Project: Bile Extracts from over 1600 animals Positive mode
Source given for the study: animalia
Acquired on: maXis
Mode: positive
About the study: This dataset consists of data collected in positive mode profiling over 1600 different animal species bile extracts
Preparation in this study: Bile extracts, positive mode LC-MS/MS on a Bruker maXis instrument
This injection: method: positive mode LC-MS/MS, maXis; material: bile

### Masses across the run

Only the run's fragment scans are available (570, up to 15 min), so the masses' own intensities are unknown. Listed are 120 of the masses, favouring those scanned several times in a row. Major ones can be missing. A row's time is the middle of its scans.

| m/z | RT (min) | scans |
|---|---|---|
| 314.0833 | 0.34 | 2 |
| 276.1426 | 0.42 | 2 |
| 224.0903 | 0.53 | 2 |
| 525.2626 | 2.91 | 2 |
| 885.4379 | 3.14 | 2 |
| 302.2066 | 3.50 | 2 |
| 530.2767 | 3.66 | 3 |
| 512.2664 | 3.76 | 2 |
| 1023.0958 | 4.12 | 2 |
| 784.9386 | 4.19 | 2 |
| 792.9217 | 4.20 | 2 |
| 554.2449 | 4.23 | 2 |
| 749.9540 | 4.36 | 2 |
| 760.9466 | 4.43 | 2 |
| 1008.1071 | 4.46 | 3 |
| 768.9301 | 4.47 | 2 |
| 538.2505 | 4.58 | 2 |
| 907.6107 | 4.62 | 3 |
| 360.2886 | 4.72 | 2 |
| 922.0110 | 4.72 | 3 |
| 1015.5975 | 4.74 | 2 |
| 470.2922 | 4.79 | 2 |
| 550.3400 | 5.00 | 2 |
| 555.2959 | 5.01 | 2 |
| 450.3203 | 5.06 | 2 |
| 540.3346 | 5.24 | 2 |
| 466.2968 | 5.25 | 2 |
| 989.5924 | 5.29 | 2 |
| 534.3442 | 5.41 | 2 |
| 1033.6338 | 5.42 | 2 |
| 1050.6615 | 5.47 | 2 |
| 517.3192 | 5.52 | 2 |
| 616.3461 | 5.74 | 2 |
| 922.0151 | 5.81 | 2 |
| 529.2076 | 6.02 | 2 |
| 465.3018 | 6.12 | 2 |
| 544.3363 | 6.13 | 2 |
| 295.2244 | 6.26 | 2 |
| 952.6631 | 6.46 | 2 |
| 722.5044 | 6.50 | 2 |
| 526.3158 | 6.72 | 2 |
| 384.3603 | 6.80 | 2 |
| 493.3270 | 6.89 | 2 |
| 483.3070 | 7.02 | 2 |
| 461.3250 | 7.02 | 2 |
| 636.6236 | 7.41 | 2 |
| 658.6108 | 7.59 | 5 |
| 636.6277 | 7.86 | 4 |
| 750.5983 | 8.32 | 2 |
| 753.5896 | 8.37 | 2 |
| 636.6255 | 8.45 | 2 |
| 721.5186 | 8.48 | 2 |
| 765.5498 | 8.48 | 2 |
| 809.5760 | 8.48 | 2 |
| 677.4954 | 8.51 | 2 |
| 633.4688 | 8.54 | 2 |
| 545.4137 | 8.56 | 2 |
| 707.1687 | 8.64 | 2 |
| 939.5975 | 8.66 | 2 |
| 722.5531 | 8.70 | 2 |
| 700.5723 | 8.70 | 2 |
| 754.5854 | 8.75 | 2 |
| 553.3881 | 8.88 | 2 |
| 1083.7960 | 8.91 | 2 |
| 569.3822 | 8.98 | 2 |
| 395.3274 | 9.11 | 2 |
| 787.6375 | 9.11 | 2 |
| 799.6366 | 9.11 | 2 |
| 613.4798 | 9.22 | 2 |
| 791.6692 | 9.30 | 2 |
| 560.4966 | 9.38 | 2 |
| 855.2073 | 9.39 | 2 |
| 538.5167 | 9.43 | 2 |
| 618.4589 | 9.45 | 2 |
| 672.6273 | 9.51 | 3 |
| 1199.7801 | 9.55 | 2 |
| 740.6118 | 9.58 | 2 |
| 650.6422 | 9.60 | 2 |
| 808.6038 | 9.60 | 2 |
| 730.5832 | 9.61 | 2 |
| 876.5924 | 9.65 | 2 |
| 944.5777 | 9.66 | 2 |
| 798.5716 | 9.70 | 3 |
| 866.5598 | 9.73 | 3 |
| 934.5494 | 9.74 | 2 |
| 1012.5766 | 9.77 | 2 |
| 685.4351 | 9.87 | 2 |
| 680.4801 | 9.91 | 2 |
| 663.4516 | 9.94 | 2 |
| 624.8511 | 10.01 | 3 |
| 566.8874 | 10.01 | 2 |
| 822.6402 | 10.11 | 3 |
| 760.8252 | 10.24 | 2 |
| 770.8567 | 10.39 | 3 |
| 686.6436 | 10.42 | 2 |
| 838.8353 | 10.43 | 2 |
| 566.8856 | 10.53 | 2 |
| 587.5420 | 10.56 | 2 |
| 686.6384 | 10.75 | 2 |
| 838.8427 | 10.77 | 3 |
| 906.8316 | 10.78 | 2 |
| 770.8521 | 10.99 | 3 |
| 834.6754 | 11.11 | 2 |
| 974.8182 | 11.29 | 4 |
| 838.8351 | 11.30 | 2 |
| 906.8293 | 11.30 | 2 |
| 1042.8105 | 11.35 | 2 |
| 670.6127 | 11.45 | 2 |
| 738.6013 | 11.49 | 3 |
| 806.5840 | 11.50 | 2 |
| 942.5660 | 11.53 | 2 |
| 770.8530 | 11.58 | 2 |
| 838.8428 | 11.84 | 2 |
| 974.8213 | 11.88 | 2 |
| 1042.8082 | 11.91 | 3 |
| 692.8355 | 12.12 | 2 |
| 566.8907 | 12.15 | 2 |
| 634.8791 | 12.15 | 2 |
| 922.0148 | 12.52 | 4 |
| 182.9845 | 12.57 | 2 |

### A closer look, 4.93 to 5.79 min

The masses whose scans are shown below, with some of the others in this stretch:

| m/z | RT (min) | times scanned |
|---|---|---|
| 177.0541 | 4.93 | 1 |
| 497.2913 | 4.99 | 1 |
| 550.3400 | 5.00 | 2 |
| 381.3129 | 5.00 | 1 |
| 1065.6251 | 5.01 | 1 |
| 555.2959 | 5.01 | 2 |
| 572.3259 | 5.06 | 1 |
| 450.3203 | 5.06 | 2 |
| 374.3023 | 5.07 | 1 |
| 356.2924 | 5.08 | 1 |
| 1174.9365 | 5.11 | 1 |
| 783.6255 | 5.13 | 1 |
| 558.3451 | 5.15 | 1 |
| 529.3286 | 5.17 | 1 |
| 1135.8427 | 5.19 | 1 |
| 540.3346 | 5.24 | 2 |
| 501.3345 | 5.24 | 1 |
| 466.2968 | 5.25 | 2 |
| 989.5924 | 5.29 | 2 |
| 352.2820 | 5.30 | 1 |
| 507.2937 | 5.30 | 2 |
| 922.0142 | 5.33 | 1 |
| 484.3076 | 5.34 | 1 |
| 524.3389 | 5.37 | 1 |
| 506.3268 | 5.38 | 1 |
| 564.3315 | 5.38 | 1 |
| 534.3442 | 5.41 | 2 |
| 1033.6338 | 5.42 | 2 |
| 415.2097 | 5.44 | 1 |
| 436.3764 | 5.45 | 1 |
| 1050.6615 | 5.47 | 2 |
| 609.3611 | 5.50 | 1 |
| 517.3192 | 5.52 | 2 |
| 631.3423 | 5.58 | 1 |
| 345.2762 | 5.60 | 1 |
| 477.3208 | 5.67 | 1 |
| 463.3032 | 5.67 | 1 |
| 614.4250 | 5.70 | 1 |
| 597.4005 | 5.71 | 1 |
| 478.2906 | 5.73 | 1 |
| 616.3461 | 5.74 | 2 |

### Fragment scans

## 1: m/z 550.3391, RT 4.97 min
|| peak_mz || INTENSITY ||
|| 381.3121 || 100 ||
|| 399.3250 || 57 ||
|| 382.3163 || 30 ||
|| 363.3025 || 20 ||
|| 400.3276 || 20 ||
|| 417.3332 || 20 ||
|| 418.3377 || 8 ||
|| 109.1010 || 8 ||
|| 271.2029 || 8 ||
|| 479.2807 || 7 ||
The ion is C27H52NO8S+.

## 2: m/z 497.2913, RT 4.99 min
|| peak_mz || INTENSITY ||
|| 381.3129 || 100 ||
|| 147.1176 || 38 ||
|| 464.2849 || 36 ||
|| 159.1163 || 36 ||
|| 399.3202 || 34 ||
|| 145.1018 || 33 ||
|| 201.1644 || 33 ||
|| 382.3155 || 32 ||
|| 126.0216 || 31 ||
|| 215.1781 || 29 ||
The ion is C27H45O6S+. Likely class: Steroids and steroid derivatives.
Assigned peaks: 399.3202 C27H43O2+ | 215.1781 C16H23+ | 159.1163 C12H15+ | 147.1176 C11H15+ | 145.1018 C11H13+

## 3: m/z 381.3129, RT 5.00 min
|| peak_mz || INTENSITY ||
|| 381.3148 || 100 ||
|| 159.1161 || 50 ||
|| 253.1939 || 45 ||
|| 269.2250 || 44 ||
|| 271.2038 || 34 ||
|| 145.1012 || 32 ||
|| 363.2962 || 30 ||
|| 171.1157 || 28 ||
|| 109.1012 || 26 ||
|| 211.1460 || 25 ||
Best ion formula, uncertain: C27H41O+. Likely class: Steroids and steroid derivatives.
Chance of each structure for C27H40O [M+H]+: C=C(C)CC=CC(C)C1CCC2C3=CC=C4CC(O)CCC4(C)C3CCC21C, p=11% | CC(C=CC1CC1C)C1CCC2C3=CC=C4CC(O)CCC4(C)C3CCC21C, p=6% | CC(C)=CC=CC(C)C1CCC2C3=CC=C4CCCC(O)C4(C)C3CCC21C, p=3% | other, p=80%
Assigned peaks: 381.3148 C27H41O+ precursor | 271.2038 C19H27O+ | 269.2250 C20H29+ | 253.1939 C19H25+ | 211.1460 C16H19+ | 171.1157 C13H15+ | 159.1161 C12H15+ | 145.1012 C11H13+ | 109.1012 C8H13+

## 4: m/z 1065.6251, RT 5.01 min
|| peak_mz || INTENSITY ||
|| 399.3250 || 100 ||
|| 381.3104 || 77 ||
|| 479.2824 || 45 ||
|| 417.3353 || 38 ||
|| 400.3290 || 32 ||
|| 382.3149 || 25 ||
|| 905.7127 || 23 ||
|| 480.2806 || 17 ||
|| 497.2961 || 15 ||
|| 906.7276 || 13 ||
Best ion formula, uncertain: C54H97O16S2+.
Assigned peaks: 381.3104 C27H41O+

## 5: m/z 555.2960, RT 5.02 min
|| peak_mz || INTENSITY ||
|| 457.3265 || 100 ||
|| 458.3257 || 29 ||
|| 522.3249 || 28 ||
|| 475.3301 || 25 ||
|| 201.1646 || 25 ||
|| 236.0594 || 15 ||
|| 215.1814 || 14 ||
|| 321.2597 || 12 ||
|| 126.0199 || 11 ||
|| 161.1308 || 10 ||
Likely formula C27H48O8S ([M+Na]+, ion C27H48NaO8S+). Likely class: Steroids and steroid derivatives.
Assigned peaks: 475.3301 C25H47O8+ | 457.3265 C27H46NaO4+

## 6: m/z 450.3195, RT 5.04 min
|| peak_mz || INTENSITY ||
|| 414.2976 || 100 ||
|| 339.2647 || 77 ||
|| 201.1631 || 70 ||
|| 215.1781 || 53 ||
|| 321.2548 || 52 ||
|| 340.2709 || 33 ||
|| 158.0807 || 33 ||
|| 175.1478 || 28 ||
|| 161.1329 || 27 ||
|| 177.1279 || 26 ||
[M+H]+ of C26H43NO5, probably Glycoursodeoxycholic acid, CC(CCC(=O)NCC(=O)O)C1CCC2C3C(O)CC4CC(O)CCC4(C)C3CCC12C. Likely class: Steroids and steroid derivatives.
Chance of each structure for C26H43NO5 [M+H]+: Glycoursodeoxycholic acid, CC(CCC(=O)NCC(=O)O)C1CCC2C3C(O)CC4CC(O)CCC4(C)C3CCC12C, p=84% | glycodeoxycholic acid, CC(CCC(=O)NCC(=O)O)C1CCC2C3CCC4CC(O)CCC4(C)C3CC(O)C12C, p=3% | other, p=13%
Assigned peaks: 414.2976 C26H40NO3+ | 339.2647 C24H35O+ | 321.2548 C24H33+ | 215.1781 C16H23+ | 201.1631 C15H21+ | 177.1279 C12H17O+ | 175.1478 C13H19+ | 161.1329 C12H17+ | 158.0807 C7H12NO3+

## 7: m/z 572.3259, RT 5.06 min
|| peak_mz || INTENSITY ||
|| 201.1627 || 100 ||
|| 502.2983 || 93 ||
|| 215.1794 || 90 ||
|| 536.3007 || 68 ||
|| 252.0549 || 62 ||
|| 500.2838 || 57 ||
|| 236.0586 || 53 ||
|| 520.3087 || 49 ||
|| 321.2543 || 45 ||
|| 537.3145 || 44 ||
The ion is C29H50NO8S+. Likely class: Steroids and steroid derivatives.
Assigned peaks: 536.3007 C29H46NO6S+ | 500.2838 C29H42NO4S+ | 252.0549 C8H14NO6S+ | 236.0586 C8H14NO5S+ | 215.1794 C16H23+ | 201.1627 C15H21+

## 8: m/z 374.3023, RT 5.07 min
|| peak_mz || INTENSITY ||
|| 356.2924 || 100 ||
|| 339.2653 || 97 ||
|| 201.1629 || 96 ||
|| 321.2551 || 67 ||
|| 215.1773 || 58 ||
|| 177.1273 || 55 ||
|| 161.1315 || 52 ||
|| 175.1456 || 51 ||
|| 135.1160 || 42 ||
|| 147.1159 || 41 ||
Level 3: related to the [M+H-H2O]+ ion of glycodeoxycholic acid, CC(CCC(=O)NCC(=O)O)C1CCC2C3CCC4CC(O)CCC4(C)C3CC(O)C12C, with -C2H2O2 (-58.0055 Da). Ion formula C24H40NO2+. The formula is firmer than the structure.
Assigned peaks: 356.2924 C24H38NO+ | 339.2653 C24H35O+ | 321.2551 C24H33+ | 215.1773 C16H23+ | 201.1629 C15H21+ | 177.1273 C12H17O+ | 161.1315 C12H17+ | 147.1159 C11H15+ | 135.1160 C10H15+

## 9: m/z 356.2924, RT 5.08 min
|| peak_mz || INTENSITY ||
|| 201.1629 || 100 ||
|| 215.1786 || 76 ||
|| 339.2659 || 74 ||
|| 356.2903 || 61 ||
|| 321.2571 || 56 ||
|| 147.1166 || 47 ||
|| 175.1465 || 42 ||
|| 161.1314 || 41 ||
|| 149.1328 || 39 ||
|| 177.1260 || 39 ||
Likely formula C24H41NO3 ([M+H-2H2O]+, ion C24H38NO+). Likely class: Steroids and steroid derivatives.
Chance of each structure: CC(CCC(N)=O)C1CCC2C3C(O)CC4CC(O)CCC4(C)C3CCC12C as [M+H-2H2O]+, p=16% | CC(CCC(N)=O)C1CCC2C3CC(O)C4CC(O)CCC4(C)C3CCC12C as [M+H-2H2O]+ (in silico), p=11% | CC(CCC(N)=O)C1CCC2C3=CCC4CC(O)CCC4(C)C3CCC21C as [M+H-H2O]+, p=10% | other, p=63%
Assigned peaks: 356.2903 C24H38NO+ precursor | 339.2659 C24H35O+ | 321.2571 C24H33+ | 215.1786 C16H23+ | 201.1629 C15H21+ | 177.1260 C12H17O+ | 175.1465 C13H19+ | 161.1314 C12H17+ | 149.1328 C11H17+ | 147.1166 C11H15+

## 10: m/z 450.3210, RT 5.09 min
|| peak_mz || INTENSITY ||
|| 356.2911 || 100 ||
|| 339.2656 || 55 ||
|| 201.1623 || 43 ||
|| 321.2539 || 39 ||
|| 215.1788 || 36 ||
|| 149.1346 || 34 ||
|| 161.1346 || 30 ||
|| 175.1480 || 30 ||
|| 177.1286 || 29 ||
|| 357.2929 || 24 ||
Likely Glycoursodeoxycholic acid, CC(CCC(=O)NCC(=O)O)C1CCC2C3C(O)CC4CC(O)CCC4(C)C3CCC12C or a close isomer (C26H43NO5, [M+H]+). Likely class: Steroids and steroid derivatives.
Assigned peaks: 339.2656 C24H35O+ | 321.2539 C24H33+ | 215.1788 C16H23+ | 201.1623 C15H21+ | 177.1286 C12H17O+ | 175.1480 C13H19+

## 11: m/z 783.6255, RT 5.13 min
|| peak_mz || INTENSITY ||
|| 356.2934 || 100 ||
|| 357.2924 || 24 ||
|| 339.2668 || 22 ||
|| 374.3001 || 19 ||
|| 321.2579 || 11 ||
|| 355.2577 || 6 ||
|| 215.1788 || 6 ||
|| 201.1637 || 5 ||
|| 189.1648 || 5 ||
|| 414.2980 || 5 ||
Appears at about the same time as scan 9, and together they fit one molecule, C24H41NO3, as [M+H-2H2O]+ there and [2M+H]+ here. The ion is then C48H83N2O6+.
Chance of each structure for C24H41NO3 [2M+H]+: CC(CCC(N)=O)C1CCC2C3C(O)CC4CC(O)CCC4(C)C3CCC12C, p=21% | CC(CCC(N)=O)C1CCC2C3CC(O)C4CC(O)CCC4(C)C3CCC12C (in silico), p=16% | other, p=63%
Assigned peaks: 414.2980 C26H40NO3+ | 357.2924 C23H37N2O+ | 356.2934 C24H38NO+ | 355.2577 C19H35N2O4+ | 321.2579 C24H33+ | 215.1788 C16H23+ | 201.1637 C15H21+ | 189.1648 C14H21+

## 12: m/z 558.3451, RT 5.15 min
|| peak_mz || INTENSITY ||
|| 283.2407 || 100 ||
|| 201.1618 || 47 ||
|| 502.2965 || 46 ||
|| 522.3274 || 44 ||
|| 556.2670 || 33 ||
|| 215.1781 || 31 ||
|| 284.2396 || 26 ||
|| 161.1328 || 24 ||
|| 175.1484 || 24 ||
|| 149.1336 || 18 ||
Likely formula C29H51NO7S ([M+H]+, ion C29H52NO7S+). Likely class: Steroids and steroid derivatives.
Assigned peaks: 522.3274 C29H48NO5S+ | 283.2407 C21H31+ | 215.1781 C16H23+ | 201.1618 C15H21+ | 175.1484 C13H19+ | 161.1328 C12H17+ | 149.1336 C11H17+

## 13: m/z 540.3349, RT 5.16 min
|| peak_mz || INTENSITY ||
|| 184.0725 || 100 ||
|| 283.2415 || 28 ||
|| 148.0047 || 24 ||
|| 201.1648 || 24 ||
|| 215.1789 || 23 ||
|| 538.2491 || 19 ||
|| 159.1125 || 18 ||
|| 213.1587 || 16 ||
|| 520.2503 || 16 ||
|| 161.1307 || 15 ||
No formula scored well. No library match.

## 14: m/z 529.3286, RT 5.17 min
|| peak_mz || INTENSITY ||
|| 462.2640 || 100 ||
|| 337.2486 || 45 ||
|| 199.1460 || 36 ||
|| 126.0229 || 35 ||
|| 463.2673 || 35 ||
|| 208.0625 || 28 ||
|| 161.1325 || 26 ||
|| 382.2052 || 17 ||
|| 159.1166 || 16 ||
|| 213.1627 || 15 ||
Best ion formula, uncertain: C27H49N2O6S+. This ion alone may not settle the call.
Assigned peaks: 462.2640 C26H40NO4S+ | 382.2052 C20H32NO4S+ | 213.1627 C16H21+ | 208.0625 C7H14NO4S+ | 161.1325 C12H17+ | 159.1166 C12H15+ | 126.0229 C2H8NO3S+

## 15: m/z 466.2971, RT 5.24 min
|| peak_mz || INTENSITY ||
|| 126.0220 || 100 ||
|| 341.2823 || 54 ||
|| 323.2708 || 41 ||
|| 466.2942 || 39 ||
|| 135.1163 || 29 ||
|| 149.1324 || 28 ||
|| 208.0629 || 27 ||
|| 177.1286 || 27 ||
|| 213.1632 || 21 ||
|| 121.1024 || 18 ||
The ion is C26H44NO4S+. Likely class: Steroids and steroid derivatives.
Assigned peaks: 466.2942 C26H44NO4S+ precursor | 341.2823 C24H37O+ | 323.2708 C24H35+ | 213.1632 C16H21+ | 208.0629 C7H14NO4S+ | 149.1324 C11H17+ | 135.1163 C10H15+ | 126.0220 C2H8NO3S+ | 121.1024 C9H13+

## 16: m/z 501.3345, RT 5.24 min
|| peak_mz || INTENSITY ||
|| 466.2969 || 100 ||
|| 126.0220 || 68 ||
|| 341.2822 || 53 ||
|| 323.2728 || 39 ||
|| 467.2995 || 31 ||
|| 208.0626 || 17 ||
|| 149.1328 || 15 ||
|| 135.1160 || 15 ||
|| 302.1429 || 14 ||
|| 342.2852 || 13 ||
Taurolithocholic acid, CC(CCC(=O)NCCS(=O)(=O)O)C1CCC2C3CCC4CC(O)CCC4(C)C3CCC12C or a close isomer (C26H45NO5S, [M+NH4]+). Likely class: Steroids and steroid derivatives.
Chance of each structure for C26H45NO5S [M+NH4]+: Taurolithocholic acid, CC(CCC(=O)NCCS(=O)(=O)O)C1CCC2C3CCC4CC(O)CCC4(C)C3CCC12C, p=41% | CC(CCC(=O)NCCS(=O)(=O)O)C1CCC2C3CCC4CC(O)CCC4(C)C3CC(C)C12, p=3% | other, p=56%
Assigned peaks: 466.2969 C26H44NO4S+ | 302.1429 C14H24NO4S+ | 208.0626 C7H14NO4S+ | 149.1328 C11H17+ | 135.1160 C10H15+ | 126.0220 C2H8NO3S+

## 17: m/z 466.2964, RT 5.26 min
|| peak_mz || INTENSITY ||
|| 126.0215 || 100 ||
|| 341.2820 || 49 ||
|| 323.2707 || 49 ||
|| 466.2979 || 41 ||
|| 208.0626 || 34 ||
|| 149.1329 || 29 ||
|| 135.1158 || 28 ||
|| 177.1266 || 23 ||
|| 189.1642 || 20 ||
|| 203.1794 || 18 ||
Appears at about the same time as scan 16, and together they fit one molecule, C26H45NO5S, as [M+NH4]+ there and [M+H-H2O]+ here. The ion is then C26H44NO4S+.
Assigned peaks: 466.2979 C26H44NO4S+ precursor | 341.2820 C24H37O+ | 323.2707 C24H35+ | 208.0626 C7H14NO4S+ | 203.1794 C15H23+ | 189.1642 C14H21+ | 177.1266 C12H17O+ | 149.1329 C11H17+ | 135.1158 C10H15+ | 126.0215 C2H8NO3S+

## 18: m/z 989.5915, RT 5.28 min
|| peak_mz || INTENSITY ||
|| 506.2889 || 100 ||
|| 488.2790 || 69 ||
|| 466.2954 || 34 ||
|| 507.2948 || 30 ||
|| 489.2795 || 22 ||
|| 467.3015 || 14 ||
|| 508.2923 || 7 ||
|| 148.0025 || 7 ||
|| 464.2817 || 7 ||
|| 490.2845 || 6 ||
Elutes with scan 16, and together they fit one molecule, C26H45NO5S, as [M+NH4]+ there and [2M+Na]+ here. That would make the ion C52H90N2NaO10S2+.

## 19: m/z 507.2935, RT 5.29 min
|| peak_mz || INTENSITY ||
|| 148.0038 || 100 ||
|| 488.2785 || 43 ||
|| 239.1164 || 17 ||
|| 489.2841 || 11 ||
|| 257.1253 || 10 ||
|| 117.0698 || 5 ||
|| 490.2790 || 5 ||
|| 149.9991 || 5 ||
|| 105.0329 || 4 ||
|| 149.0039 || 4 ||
Tentative formulas, best first: C20H49N2O8P2+ 0.20. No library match.

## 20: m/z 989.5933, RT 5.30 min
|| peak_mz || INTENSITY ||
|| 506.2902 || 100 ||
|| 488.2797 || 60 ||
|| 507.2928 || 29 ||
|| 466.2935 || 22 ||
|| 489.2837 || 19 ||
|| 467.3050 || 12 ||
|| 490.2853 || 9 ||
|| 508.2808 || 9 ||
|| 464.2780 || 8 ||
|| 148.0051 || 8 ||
Comes out with scan 16, and together they fit one molecule, C26H45NO5S, as [M+NH4]+ there and [2M+Na]+ here. That would make the ion C52H90N2NaO10S2+.

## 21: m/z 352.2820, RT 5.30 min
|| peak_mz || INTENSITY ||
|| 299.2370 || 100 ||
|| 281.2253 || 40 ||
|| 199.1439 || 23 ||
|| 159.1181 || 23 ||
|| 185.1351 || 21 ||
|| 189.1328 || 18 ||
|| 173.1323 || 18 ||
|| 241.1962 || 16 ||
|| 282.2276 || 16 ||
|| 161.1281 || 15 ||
Best ion formula, uncertain: C21H38NO3+.
Chance of each structure: 5alpha-pregnan-3alpha,11beta-diol-20-one, CC(=O)C1CCC2C3CCC4CC(O)CCC4(C)C3C(O)CC12C as [M+NH4]+, p=15% | 3alpha,12alpha-Dihydroxy-5beta-pregnan-20-one, CC(=O)C1CCC2C3CCC4CC(O)CCC4(C)C3CC(O)C12C as [M+NH4]+, p=4% | CC(O)C1CCC2(N)C3CCC4CC(O)CCC4(C)C3CC(O)C12C as [M+H]+, p=4% | other, p=77%
Assigned peaks: 299.2370 C21H31O+ | 281.2253 C21H29+ | 241.1962 C18H25+ | 173.1323 C13H17+ | 159.1181 C12H15+

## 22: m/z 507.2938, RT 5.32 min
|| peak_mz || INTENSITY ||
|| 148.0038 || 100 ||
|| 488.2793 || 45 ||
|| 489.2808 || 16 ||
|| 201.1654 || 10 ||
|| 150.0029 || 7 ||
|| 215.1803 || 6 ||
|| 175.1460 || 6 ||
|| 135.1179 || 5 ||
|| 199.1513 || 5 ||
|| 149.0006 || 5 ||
Best ion formula, uncertain: C26H45NNaO5S+. The selected precursor is its M+1 isotope peak.

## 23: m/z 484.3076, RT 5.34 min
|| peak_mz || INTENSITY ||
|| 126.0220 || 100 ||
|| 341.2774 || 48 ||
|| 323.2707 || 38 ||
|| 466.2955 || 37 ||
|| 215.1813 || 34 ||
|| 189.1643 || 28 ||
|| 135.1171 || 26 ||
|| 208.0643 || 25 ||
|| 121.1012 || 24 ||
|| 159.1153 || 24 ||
Level 2: Taurolithocholic acid | C26H45NO5S | [M+H]+ | CC(CCC(=O)NCCS(=O)(=O)O)C1CCC2C3CCC4CC(O)CCC4(C)C3CCC12C Alternative with the same formula: CC(CCC(=O)NCCS(=O)(=O)O)C1CCC2C3CCC4CCCCC4(C)C3CC(O)C12C. Belongs to Lipids and lipid-like molecules > Steroids and steroid derivatives.
Assigned peaks: 466.2955 C26H44NO4S+ | 323.2707 C24H35+ | 208.0643 C7H14NO4S+ | 189.1643 C14H21+ | 159.1153 C12H15+ | 135.1171 C10H15+ | 126.0220 C2H8NO3S+ | 121.1012 C9H13+

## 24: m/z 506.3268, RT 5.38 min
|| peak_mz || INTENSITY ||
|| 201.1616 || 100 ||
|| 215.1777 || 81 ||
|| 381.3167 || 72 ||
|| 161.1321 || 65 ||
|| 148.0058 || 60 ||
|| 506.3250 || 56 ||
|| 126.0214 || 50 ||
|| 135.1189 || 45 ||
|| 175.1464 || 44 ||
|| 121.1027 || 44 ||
The ion is C29H48NO4S+. Likely class: Steroids and steroid derivatives.
Assigned peaks: 506.3250 C29H48NO4S+ precursor | 215.1777 C16H23+ | 201.1616 C15H21+ | 175.1464 C13H19+ | 161.1321 C12H17+ | 148.0058 C4H6NO3S+ | 126.0214 C2H8NO3S+ | 121.1027 C9H13+

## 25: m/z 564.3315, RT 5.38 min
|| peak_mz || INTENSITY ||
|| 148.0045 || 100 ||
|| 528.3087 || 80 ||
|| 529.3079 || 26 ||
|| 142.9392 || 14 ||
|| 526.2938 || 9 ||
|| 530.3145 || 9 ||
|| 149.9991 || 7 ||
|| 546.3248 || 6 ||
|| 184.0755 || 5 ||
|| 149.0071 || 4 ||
Likely formula C29H51NO6S ([M+Na]+, ion C29H51NNaO6S+). Likely class: Steroids and steroid derivatives.
Assigned peaks: 546.3248 C29H49NNaO5S+ | 142.9392 C2NaO4S+

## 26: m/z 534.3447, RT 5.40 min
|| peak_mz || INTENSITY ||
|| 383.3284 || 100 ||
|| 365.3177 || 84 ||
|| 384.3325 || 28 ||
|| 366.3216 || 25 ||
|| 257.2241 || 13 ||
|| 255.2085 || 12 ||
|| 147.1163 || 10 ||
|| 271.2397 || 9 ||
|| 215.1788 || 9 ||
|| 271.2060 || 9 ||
The ion is C27H52NO7S+. This scan alone may not settle the call.

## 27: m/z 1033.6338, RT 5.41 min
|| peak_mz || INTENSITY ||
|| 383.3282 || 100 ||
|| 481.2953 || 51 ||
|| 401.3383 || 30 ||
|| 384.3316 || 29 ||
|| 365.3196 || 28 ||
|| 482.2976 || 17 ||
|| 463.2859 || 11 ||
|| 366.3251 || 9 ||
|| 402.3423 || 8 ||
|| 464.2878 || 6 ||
Best ion formula, uncertain: C54H97O14S2+.
Assigned peaks: 401.3383 C27H45O2+ | 383.3282 C27H43O+

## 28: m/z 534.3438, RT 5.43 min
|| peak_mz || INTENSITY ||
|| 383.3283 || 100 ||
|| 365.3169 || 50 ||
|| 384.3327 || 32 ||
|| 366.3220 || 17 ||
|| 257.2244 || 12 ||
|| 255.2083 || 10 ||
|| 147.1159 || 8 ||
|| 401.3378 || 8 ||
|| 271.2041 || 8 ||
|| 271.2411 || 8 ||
Best ion formula, uncertain: C27H52NO7S+.

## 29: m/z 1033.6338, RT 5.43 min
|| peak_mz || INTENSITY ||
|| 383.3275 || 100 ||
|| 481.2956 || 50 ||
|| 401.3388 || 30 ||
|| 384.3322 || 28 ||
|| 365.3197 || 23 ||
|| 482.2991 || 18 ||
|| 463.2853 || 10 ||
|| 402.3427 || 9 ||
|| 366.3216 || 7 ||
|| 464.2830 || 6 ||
Best ion formula, uncertain: C54H97O14S2+.
Assigned peaks: 401.3388 C27H45O2+ | 383.3275 C27H43O+

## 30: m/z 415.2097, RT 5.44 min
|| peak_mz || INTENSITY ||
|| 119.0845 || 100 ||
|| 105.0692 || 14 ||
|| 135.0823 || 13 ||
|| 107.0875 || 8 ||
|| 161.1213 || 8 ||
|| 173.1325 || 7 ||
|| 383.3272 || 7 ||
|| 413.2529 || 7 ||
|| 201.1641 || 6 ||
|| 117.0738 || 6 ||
Best ion formula, uncertain: C24H31O6+.
Assigned peaks: 201.1641 C15H21+ | 173.1325 C13H17+ | 119.0845 C9H11+ | 105.0692 C8H9+

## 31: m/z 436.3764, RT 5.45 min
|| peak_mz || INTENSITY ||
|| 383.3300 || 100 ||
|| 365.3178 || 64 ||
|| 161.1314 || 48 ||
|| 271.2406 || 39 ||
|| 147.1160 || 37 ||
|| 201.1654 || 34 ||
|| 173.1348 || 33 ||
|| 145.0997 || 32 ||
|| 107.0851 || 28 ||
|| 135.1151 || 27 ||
The ion is C27H50NO3+. Likely class: Steroids and steroid derivatives.
Chance of each structure for C27H46O3 [M+NH4]+: 7alpha,25-dihydroxycholesterol, CC(CCCC(C)(C)O)C1CCC2C3C(O)C=C4CC(O)CCC4(C)C3CCC12C, p=22% | 1,25-Dihydroxycholesterol, CC(CCCC(C)(C)O)C1CCC2C3CC=C4CC(O)CC(O)C4(C)C3CCC12C, p=5% | 7alpha,24-dihydroxycholesterol, CC(C)C(O)CCC(C)C1CCC2C3C(O)C=C4CC(O)CCC4(C)C3CCC12C, p=4% | other, p=69%
Assigned peaks: 383.3300 C27H43O+ | 365.3178 C27H41+ | 201.1654 C15H21+ | 161.1314 C12H17+ | 147.1160 C11H15+ | 145.0997 C11H13+ | 135.1151 C10H15+ | 107.0851 C8H11+

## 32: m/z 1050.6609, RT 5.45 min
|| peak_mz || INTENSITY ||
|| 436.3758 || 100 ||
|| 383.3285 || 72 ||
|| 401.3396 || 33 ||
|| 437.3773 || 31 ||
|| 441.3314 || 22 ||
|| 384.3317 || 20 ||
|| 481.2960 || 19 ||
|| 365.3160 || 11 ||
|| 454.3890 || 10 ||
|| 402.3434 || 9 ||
Likely formula C27H48O7S ([2M+NH4]+, ion C54H100NO14S2+). Likely class: Steroids and steroid derivatives. This ion alone may not settle the call.
Assigned peaks: 454.3890 C27H52NO4+ | 441.3314 C29H45O3+ | 436.3758 C27H50NO3+ | 383.3285 C27H43O+ | 365.3160 C27H41+

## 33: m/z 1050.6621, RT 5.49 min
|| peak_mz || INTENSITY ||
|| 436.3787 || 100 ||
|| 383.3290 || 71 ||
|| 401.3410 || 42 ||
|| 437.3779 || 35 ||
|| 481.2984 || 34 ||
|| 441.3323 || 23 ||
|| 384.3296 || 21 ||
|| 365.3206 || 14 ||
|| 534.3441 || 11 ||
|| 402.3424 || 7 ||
Likely formula C27H48O7S ([2M+NH4]+, ion C54H100NO14S2+). This ion alone may not settle the call.
Assigned peaks: 441.3323 C29H45O3+ | 436.3787 C27H50NO3+

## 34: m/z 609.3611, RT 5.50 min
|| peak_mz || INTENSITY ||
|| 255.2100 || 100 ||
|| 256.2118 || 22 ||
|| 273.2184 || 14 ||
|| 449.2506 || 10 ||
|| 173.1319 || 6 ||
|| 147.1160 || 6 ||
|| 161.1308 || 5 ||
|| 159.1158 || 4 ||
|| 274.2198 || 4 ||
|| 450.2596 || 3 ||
Likely formula C33H52O10 ([M+H]+, ion C33H53O10+). Likely class: Steroids and steroid derivatives.
Assigned peaks: 449.2506 C25H37O7+ | 273.2184 C19H29O+ | 255.2100 C19H27+ | 173.1319 C13H17+ | 161.1308 C12H17+ | 159.1158 C12H15+ | 147.1160 C11H15+

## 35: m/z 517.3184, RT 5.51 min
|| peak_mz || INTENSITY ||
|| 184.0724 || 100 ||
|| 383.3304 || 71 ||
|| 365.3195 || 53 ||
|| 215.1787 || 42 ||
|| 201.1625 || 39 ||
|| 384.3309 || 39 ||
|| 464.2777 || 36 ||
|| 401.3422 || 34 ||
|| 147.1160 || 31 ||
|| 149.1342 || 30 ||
No formula scored well. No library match. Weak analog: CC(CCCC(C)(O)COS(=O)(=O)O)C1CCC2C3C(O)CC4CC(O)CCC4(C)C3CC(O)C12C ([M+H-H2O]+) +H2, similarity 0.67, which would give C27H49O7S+.

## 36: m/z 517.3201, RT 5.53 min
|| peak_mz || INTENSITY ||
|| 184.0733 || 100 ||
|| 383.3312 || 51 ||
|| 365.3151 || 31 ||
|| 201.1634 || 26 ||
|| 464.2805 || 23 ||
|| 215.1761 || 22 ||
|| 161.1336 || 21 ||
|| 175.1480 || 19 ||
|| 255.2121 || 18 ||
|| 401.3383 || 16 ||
No formula scored well. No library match.

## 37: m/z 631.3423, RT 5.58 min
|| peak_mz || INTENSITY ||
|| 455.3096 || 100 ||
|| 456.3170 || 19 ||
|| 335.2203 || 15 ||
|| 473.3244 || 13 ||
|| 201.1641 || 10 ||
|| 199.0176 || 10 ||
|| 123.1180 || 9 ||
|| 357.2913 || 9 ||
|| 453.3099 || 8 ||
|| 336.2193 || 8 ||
Appears at about the same time as scan 34, and together they fit one molecule, C33H52O10, as [M+H]+ there and [M+Na]+ here. That would make the ion C33H52NaO10+.
Assigned peaks: 455.3096 C27H44NaO4+ | 201.1641 C15H21+ | 123.1180 C9H15+

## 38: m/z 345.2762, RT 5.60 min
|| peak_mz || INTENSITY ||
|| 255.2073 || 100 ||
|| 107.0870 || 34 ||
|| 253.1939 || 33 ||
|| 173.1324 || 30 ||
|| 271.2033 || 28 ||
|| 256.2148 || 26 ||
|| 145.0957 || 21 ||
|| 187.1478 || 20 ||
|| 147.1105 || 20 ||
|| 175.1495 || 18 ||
Best ion formula, uncertain: C23H37O2+. Likely class: Steroids and steroid derivatives.
Assigned peaks: 271.2033 C19H27O+ | 255.2073 C19H27+ | 187.1478 C14H19+ | 175.1495 C13H19+ | 173.1324 C13H17+ | 107.0870 C8H11+

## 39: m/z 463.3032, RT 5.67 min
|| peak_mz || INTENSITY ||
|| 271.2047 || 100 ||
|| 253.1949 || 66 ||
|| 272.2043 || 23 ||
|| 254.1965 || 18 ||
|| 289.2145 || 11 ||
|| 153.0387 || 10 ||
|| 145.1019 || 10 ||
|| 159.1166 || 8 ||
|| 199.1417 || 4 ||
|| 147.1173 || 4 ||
Likely formula C27H42O6 ([M+H]+, ion C27H43O6+). Likely class: Steroids and steroid derivatives.
Assigned peaks: 289.2145 C19H29O2+ | 271.2047 C19H27O+ | 253.1949 C19H25+ | 159.1166 C12H15+ | 153.0387 C4H9O6+ | 145.1019 C11H13+

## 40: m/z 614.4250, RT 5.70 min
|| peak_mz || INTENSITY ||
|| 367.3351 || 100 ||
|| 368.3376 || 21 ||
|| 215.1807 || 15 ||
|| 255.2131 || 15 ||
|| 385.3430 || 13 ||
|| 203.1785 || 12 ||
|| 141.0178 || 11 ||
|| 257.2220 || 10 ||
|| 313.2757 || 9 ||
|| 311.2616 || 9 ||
Likely formula C33H56O9 ([M+NH4]+, ion C33H60NO9+). Much of the strong signal is not assigned to this ion.

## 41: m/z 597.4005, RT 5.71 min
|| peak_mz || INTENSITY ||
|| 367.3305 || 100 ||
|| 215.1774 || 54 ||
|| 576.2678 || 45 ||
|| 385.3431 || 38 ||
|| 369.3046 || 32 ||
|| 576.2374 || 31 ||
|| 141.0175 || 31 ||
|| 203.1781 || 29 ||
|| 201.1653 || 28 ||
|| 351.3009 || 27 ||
Elutes with scan 40, and the two masses fit one molecule, C33H56O9, as [M+NH4]+ there and [M+H]+ here. So this ion is probably C33H57O9+.

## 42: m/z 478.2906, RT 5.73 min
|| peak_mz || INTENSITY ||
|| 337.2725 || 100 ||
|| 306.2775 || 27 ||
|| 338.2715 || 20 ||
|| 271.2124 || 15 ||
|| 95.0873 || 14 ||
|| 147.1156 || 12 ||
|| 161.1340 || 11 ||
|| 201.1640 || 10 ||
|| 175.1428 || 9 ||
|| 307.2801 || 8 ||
The ion is C23H45NO7P+. Likely class: Glycerophospholipids.
Assigned peaks: 337.2725 C21H37O3+ | 306.2775 C20H36NO+ | 201.1640 C15H21+ | 147.1156 C11H15+

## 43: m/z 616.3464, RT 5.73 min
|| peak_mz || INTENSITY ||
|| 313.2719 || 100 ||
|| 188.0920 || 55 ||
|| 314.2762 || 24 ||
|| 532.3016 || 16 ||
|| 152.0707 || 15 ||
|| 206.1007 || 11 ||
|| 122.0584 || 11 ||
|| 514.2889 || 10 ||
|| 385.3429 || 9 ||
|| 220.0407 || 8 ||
Likely formula C27H54NO12P ([M+H]+, ion C27H55NO12P+). Likely class: Glycerophospholipids.
Chance of each structure for C27H54NO12P [M+H]+: CCCCCCCCCCCCCCCC(=O)OCC(O)COP(=O)(O)OCCNCC1(O)OCC(O)C(O)C1O, p=41% | CCCCCCCCCCCCCCCC(=O)OC(CO)COP(=O)(O)OCCNCC1(O)OCC(O)C(O)C1O, p=13% | other, p=46%
Assigned peaks: 532.3016 C26H47NO8P+ | 313.2719 C19H37O3+ | 206.1007 C8H16NO5+ | 188.0920 C8H14NO4+ | 152.0707 C8H10NO2+ | 122.0584 C7H8NO+

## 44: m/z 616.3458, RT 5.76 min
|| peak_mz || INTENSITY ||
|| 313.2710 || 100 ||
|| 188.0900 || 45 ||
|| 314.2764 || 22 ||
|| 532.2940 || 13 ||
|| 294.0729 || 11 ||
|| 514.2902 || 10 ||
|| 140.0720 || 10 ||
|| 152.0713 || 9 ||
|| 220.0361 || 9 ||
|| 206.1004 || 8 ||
Likely formula C27H54NO12P ([M+H]+, ion C27H55NO12P+). Likely class: Glycerophospholipids.
Chance of each structure for C27H54NO12P [M+H]+: CCCCCCCCCCCCCCCC(=O)OCC(O)COP(=O)(O)OCCNCC1(O)OCC(O)C(O)C1O, p=41% | CCCCCCCCCCCCCCCC(=O)OC(CO)COP(=O)(O)OCCNCC1(O)OCC(O)C(O)C1O, p=13% | other, p=46%
Assigned peaks: 313.2710 C19H37O3+ | 220.0361 C7H11NO5P+ | 206.1004 C8H16NO5+ | 188.0900 C8H14NO4+ | 152.0713 C8H10NO2+ | 140.0720 C7H10NO2+

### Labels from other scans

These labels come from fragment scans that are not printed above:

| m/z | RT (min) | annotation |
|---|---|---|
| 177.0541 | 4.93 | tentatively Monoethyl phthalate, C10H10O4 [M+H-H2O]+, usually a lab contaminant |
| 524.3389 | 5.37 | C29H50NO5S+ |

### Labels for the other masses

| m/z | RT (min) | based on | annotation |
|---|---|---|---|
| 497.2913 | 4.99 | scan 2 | C27H45O6S+ |
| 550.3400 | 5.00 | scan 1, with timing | probably [M+NH4]+ of the molecule that gives 555.2959 (C27H48O8S) |
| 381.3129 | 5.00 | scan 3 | tentatively C27H41O+ |
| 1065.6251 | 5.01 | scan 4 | tentatively C54H97O16S2+ |
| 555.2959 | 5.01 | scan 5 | probably C27H48O8S [M+Na]+ |
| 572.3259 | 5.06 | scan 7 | C29H50NO8S+ |
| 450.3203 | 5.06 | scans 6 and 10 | likely Glycoursodeoxycholic acid, C26H43NO5 [M+H]+ |
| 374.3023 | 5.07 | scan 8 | C24H40NO2+ |
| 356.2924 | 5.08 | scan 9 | probably C24H41NO3 [M+H-2H2O]+ |
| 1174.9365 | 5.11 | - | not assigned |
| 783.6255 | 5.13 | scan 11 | C48H83N2O6+ |
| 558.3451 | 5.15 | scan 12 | probably C29H51NO7S [M+H]+ |
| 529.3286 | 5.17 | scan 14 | tentatively C27H49N2O6S+ |
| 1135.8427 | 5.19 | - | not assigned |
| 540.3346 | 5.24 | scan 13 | not assigned |
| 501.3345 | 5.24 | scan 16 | Taurolithocholic acid or an isomer, C26H45NO5S [M+NH4]+ |
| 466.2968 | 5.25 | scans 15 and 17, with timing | probably [M+H-H2O]+ of the molecule that gives 501.3345 (Taurolithocholic acid or an isomer) |
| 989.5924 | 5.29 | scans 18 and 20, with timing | probably [2M+Na]+ of the molecule that gives 484.3076 (putatively Taurolithocholic acid or an isomer) |
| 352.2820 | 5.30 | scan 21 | tentatively C21H38NO3+ |
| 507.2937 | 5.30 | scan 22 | perhaps an isotope peak of C26H45NNaO5S+ |
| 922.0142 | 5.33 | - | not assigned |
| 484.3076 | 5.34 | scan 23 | putatively Taurolithocholic acid or an isomer, C26H45NO5S [M+H]+ |
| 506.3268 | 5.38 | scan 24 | C29H48NO4S+ |
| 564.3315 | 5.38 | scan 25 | probably C29H51NO6S [M+Na]+ |
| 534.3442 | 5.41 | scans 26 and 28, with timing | probably [M+NH4]+ of the molecule that gives 1050.6615 (C27H48O7S) |
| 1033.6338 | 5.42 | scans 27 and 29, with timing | probably [2M+H]+ of the molecule that gives 1050.6615 (C27H48O7S) |
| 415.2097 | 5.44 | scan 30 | tentatively C24H31O6+ |
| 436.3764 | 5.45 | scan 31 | C27H50NO3+ |
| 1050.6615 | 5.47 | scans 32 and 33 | probably C27H48O7S [2M+NH4]+ |
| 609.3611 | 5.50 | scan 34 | probably C33H52O10 [M+H]+ |
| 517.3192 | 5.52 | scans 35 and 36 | not assigned |
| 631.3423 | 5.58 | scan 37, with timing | probably [M+Na]+ of the molecule that gives 609.3611 (C33H52O10) |
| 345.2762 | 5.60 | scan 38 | tentatively C23H37O2+ |
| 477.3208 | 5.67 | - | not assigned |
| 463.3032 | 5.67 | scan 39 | probably C27H42O6 [M+H]+ |
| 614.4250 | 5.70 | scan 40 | probably C33H56O9 [M+NH4]+ (the spectrum may be mixed) |
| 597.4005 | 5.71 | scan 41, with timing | probably [M+H]+ of the molecule that gives 614.4250 (C33H56O9) |
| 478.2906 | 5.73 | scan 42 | C23H45NO7P+ |
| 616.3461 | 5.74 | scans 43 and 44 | probably C27H54NO12P [M+H]+ |

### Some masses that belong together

- At 5.01 min, 2 masses probably come from one molecule, C27H48O8S: 555.2959 [M+Na]+ and 550.3400 [M+NH4]+.
- At 5.24 min, 2 masses probably come from one molecule, Taurolithocholic acid or an isomer (C26H45NO5S): 501.3345 [M+NH4]+ and 466.2968 [M+H-H2O]+.
- At 5.34 min, 2 masses probably come from one molecule, putatively Taurolithocholic acid or an isomer (C26H45NO5S): 484.3076 [M+H]+ and 989.5924 [2M+Na]+.
- At 5.47 min, 3 masses probably come from one molecule, C27H48O7S: 1050.6615 [2M+NH4]+, 534.3442 [M+NH4]+ and 1033.6338 [2M+H]+.
- At 5.50 min, 2 masses probably come from one molecule, C33H52O10: 609.3611 [M+H]+ and 631.3423 [M+Na]+.
- At 5.70 min, 2 masses probably come from one molecule, C33H56O9: 614.4250 [M+NH4]+ and 597.4005 [M+H]+.